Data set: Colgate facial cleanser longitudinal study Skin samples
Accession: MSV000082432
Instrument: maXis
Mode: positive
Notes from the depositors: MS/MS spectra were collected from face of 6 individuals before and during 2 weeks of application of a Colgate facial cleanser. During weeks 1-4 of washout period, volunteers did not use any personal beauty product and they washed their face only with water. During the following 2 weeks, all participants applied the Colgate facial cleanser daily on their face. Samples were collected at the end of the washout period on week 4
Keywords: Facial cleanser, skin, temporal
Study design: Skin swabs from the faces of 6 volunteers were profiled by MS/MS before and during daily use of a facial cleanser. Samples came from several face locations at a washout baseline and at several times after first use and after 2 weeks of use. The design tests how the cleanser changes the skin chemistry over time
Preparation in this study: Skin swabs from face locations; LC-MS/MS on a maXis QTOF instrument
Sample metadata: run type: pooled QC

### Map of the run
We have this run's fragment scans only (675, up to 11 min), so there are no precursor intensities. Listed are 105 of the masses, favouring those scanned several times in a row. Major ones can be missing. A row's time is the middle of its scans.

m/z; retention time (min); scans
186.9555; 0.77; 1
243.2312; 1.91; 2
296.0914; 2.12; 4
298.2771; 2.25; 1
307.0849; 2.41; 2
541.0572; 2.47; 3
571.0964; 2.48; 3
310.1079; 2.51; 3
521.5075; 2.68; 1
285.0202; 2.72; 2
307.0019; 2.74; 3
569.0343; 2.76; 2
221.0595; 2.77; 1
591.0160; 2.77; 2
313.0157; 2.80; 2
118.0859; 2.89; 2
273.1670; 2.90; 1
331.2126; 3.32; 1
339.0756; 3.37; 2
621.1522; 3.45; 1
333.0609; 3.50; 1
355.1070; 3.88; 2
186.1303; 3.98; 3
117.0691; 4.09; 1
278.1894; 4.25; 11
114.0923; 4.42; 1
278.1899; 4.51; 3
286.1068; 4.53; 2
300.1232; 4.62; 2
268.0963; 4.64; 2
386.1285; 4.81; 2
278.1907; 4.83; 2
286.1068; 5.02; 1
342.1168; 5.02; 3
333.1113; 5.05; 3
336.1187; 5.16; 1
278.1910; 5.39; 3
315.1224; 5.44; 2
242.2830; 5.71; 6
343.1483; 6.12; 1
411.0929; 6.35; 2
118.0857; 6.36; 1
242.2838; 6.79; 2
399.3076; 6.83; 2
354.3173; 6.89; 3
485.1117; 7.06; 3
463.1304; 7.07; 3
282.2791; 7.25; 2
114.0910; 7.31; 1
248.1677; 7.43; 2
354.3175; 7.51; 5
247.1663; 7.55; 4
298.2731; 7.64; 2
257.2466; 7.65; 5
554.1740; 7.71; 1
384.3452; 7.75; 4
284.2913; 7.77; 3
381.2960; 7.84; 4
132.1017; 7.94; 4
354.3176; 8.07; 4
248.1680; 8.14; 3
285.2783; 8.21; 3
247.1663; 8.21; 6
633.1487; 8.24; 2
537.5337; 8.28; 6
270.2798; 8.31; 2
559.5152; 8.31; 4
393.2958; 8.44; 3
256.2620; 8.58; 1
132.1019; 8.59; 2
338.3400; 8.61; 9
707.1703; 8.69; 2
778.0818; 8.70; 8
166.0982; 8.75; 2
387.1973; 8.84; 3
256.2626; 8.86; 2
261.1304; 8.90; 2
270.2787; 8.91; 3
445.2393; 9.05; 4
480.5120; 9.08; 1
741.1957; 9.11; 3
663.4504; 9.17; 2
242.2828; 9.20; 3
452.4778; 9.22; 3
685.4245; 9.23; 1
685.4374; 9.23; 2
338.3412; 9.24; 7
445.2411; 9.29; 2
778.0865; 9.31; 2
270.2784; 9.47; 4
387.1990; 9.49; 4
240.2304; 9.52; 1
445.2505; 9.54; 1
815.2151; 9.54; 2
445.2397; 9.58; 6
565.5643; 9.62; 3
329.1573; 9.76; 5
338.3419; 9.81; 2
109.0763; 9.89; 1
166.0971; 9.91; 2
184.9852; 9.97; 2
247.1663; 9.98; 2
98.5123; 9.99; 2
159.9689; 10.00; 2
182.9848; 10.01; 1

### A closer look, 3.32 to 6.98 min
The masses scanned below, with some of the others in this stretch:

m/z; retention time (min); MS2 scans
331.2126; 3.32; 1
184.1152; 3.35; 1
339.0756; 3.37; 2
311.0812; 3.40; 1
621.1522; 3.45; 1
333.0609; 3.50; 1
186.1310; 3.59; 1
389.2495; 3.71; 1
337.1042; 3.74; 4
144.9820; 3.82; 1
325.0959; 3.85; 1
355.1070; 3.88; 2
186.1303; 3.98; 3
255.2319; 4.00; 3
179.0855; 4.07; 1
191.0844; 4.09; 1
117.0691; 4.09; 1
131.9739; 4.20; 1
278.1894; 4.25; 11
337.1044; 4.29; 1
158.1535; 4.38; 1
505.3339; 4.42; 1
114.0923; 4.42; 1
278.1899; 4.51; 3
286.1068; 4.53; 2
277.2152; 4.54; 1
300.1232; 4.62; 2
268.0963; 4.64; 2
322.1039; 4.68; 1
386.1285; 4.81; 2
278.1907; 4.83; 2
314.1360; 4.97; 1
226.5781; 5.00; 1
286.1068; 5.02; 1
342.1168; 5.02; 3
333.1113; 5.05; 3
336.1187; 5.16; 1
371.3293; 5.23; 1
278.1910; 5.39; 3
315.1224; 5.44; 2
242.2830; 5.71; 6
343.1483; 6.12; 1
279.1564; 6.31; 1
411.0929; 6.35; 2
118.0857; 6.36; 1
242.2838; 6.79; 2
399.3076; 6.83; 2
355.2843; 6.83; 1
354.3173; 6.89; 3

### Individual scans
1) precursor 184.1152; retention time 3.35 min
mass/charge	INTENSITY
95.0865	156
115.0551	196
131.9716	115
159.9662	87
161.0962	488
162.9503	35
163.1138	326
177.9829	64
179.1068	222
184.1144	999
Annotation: Small ions: 95.0865 C7H11+. Formula: undetermined. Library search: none.

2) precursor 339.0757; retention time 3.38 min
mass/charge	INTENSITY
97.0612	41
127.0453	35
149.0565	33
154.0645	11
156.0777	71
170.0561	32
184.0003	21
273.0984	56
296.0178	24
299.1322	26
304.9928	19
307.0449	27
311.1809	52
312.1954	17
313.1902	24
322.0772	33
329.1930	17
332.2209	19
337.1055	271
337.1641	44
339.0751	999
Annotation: Best ion formula, uncertain: C13H15N4O5S+. This scan alone may not settle the call.

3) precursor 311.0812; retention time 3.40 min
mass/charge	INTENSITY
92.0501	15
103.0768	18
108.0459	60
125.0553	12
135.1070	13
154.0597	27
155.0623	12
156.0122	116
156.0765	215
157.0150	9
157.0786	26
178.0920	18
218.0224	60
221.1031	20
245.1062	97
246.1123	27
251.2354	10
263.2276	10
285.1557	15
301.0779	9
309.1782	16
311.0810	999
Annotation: Likely Sulfadimethoxine, COc1cc(NS(=O)(=O)c2ccc(N)cc2)nc(OC)n1 (C12H14N4O4S, [M+H]+). Likely class: Benzene and substituted derivatives.
Possible structures for C12H14N4O4S [M+H]+ (probability): Sulfadimethoxine, COc1cc(NS(=O)(=O)c2ccc(N)cc2)nc(OC)n1: 0.76 | sulphamoprine, COc1cc(OC)nc(NS(=O)(=O)c2ccc(N)cc2)n1: 0.09 | Sulfadoxine, COc1ncnc(NS(=O)(=O)c2ccc(N)cc2)c1OC: 0.05 | not listed: 0.10
Peak assignments: m/z 92.0501 C6H6N+ | m/z 125.0553 C2H9N2O4+ | m/z 154.0597 C6H8N3O2+ | m/z 156.0122 C6H6NO2S+ | m/z 156.0765 C6H10N3O2+ | m/z 218.0224 C6H8N3O4S+ (loss of C6H7N) | m/z 221.1031 C10H13N4O2+ (loss of C2H2O2S) | m/z 311.0810 C12H15N4O4S+ precursor

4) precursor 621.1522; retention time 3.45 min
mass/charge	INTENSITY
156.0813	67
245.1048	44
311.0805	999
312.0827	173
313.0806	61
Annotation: Elutes with scan 3, and the two masses fit one molecule, C12H14N4O4S, as [M+H]+ there and [2M+H]+ here. So this ion is probably C24H29N8O8S2+.
Peak assignments: m/z 156.0813 C11H10N+

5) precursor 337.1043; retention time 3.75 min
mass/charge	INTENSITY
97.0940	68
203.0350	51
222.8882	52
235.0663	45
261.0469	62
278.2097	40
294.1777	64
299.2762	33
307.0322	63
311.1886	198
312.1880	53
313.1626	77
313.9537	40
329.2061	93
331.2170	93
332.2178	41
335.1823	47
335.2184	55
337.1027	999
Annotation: Best ion formula, uncertain: C18H18NaO5+. Another ion of the same compound would help confirm this.

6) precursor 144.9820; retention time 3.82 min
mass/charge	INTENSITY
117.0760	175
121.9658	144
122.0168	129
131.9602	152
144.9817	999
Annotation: Best ion formula, uncertain: C2H7ClO3P+.

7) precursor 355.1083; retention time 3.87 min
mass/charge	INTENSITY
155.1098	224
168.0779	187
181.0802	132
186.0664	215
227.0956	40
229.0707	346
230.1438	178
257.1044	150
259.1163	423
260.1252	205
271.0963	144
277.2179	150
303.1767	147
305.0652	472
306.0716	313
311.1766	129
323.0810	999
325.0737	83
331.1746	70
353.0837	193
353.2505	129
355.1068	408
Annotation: C14H19N4O5S+; most likely C14H18N4O5S as [M+H]+. No structure assigned. This scan alone may not settle the call.
Peak assignments: m/z 186.0664 C10H8N3O+ | m/z 229.0707 C11H9N4O2+ | m/z 323.0810 C13H15N4O4S+ (loss of CH4O) | m/z 355.1068 C14H19N4O5S+ precursor

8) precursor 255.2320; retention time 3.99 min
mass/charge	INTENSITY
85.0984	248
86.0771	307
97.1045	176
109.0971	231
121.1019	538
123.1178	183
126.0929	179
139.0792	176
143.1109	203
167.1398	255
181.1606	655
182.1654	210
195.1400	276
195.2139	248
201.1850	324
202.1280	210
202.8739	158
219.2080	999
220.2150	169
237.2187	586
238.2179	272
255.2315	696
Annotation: C16H31O2+; most likely C16H30O2 as [M+H]+. No structure assigned. Much of the strong signal is not assigned to this ion.

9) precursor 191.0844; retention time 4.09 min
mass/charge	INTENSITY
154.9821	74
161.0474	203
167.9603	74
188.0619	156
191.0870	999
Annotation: Best ion formula, uncertain: C15H11+. Possibly formed in the source.

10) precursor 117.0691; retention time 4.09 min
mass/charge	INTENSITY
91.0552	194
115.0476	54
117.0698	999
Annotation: Best ion formula, uncertain: C9H9+. Possibly formed in the source.
Peak assignments: m/z 91.0552 C7H7+ (loss of C2H2) | m/z 117.0698 C9H9+ precursor

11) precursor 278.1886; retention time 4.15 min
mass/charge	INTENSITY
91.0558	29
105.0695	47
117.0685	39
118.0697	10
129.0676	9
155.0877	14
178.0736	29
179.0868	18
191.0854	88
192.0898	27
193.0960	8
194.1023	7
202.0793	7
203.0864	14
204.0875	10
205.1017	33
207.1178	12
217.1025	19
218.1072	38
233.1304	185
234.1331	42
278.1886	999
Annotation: The ion is C20H24N+. This scan alone may not settle the call.
Peak assignments: m/z 105.0695 C8H9+ | m/z 117.0685 C9H9+ | m/z 191.0854 C15H11+ (loss of C5H13N) | m/z 205.1017 C16H13+ (loss of C4H11N) | m/z 207.1178 C16H15+ (loss of C4H9N) | m/z 233.1304 C18H17+ (loss of C2H7N) | m/z 278.1886 C20H24N+ precursor

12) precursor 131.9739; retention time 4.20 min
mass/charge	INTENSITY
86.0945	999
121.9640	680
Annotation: Reads as inorganic or metal-containing ion. This scan alone may not settle the call.

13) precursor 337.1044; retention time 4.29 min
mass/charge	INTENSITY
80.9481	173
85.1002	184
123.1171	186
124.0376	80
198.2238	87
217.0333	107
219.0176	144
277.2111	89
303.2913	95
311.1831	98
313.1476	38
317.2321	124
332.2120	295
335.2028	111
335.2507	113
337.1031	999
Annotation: Best ion formula, uncertain: C18H18NaO5+. Another ion of the same compound would help confirm this.

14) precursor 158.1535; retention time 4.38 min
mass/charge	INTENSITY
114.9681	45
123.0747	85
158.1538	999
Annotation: Best ion formula, uncertain: C9H20NO+. This scan alone may not settle the call.

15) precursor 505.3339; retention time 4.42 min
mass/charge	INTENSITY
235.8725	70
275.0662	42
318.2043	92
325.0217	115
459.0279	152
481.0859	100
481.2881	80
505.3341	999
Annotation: The ion is C24H50NaO9+. Another ion of the same compound would help confirm this.

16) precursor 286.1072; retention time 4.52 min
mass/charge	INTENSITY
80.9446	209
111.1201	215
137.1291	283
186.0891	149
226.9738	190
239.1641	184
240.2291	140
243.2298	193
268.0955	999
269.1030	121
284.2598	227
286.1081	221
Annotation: [M+H]+ of C16H15NO4; best candidate, uncertain: Coumarin 343, O=C(O)c1cc2cc3c4c(c2oc1=O)CCCN4CCC3. Much of the strong signal is not assigned to this ion.

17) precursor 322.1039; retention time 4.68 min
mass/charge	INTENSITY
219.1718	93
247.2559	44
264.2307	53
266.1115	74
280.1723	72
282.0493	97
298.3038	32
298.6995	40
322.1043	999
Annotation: The ion is C17H17NNaO4+. Another ion of the same compound would help confirm this.

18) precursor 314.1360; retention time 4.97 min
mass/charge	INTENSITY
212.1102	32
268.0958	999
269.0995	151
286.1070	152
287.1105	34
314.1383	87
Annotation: Likely Coumarin 314, CCOC(=O)c1cc2cc3c4c(c2oc1=O)CCCN4CCC3 (C18H19NO4, [M+H]+).
Possible structures for C18H19NO4 [M+H]+ (probability): Coumarin 314, CCOC(=O)c1cc2cc3c4c(c2oc1=O)CCCN4CCC3: 0.73 | not listed: 0.27
Peak assignments: m/z 268.0958 C16H14NO3+ (loss of C2H6O) | m/z 286.1070 C16H16NO4+ (loss of C2H4) | m/z 314.1383 C18H20NO4+ precursor

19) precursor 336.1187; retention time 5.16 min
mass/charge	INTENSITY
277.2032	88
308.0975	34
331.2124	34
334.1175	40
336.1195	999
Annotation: Best ion formula, uncertain: C18H19NNaO4+. Another ion of the same compound would help confirm this.

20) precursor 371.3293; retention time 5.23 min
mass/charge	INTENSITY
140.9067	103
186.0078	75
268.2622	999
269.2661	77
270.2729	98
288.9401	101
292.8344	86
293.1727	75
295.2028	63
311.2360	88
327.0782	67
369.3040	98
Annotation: Best ion formula, uncertain: C21H43N2O3+. This scan alone may not settle the call.
Peak assignments: m/z 268.2622 C17H34NO+

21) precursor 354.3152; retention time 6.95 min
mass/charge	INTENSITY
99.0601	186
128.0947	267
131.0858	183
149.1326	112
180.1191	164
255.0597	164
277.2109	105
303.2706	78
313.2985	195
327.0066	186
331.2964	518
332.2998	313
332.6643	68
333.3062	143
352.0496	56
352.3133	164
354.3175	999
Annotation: Small ions: 149.1326 C11H17+, 131.0858 C10H11+. Formula: undetermined. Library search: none.

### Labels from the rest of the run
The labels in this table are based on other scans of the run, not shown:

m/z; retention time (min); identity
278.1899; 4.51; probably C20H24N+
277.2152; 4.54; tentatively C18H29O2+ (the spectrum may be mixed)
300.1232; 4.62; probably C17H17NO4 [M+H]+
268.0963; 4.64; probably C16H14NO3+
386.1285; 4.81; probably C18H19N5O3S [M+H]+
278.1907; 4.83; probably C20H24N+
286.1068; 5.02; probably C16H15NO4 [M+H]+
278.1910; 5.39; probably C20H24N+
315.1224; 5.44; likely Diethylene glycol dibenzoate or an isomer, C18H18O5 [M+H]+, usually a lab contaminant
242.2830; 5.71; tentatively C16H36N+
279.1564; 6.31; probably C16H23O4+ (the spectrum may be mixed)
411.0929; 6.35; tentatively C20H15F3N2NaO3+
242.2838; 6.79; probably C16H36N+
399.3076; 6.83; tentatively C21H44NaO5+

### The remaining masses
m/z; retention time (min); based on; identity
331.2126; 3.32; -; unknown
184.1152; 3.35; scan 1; unknown
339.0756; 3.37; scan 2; tentatively C13H15N4O5S+
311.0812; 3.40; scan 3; likely Sulfadimethoxine, C12H14N4O4S [M+H]+, often an added standard
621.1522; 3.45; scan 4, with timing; probably [2M+H]+ of the molecule that gives 311.0812 (likely Sulfadimethoxine), often an added standard
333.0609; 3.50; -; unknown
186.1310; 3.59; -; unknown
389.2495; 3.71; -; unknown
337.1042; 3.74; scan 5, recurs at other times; tentatively C18H18NaO5+ (perhaps background, or a peak's tail)
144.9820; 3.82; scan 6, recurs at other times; tentatively C2H7ClO3P+ (perhaps background, or a peak's tail)
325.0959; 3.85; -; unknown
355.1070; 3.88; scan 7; probably C14H18N4O5S [M+H]+
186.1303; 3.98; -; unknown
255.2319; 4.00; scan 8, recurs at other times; probably C16H30O2 [M+H]+ (the spectrum may be mixed) (perhaps background, or a peak's tail)
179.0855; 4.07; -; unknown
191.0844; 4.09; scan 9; tentatively C15H11+
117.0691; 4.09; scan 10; tentatively C9H9+
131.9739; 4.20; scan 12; probably an inorganic or metal-containing ion
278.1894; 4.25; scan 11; probably C20H24N+
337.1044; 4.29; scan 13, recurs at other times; tentatively C18H18NaO5+ (perhaps background, or a peak's tail)
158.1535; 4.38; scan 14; tentatively C9H20NO+
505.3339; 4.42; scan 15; probably C24H50NaO9+
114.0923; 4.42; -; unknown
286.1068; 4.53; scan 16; tentatively Coumarin 343, C16H15NO4 [M+H]+ (the spectrum may be mixed), usually a lab contaminant
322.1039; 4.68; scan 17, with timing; probably [M+Na]+ of the molecule that gives 300.1232 (C17H17NO4)
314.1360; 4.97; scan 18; likely Coumarin 314, C18H19NO4 [M+H]+, usually a lab contaminant
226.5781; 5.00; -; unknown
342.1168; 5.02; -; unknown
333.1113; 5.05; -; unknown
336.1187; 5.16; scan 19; tentatively C18H19NNaO4+
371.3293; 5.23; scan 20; tentatively C21H43N2O3+
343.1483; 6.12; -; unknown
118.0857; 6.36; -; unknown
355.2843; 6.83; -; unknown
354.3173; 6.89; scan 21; unknown

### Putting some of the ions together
- At 3.40 min, 2 masses probably come from one molecule, likely Sulfadimethoxine (C12H14N4O4S), often an added standard: 311.0812 [M+H]+ and 621.1522 [2M+H]+.
- At 4.62 min, 2 masses probably come from one molecule, C17H17NO4: 300.1232 [M+H]+ and 322.1039 [M+Na]+.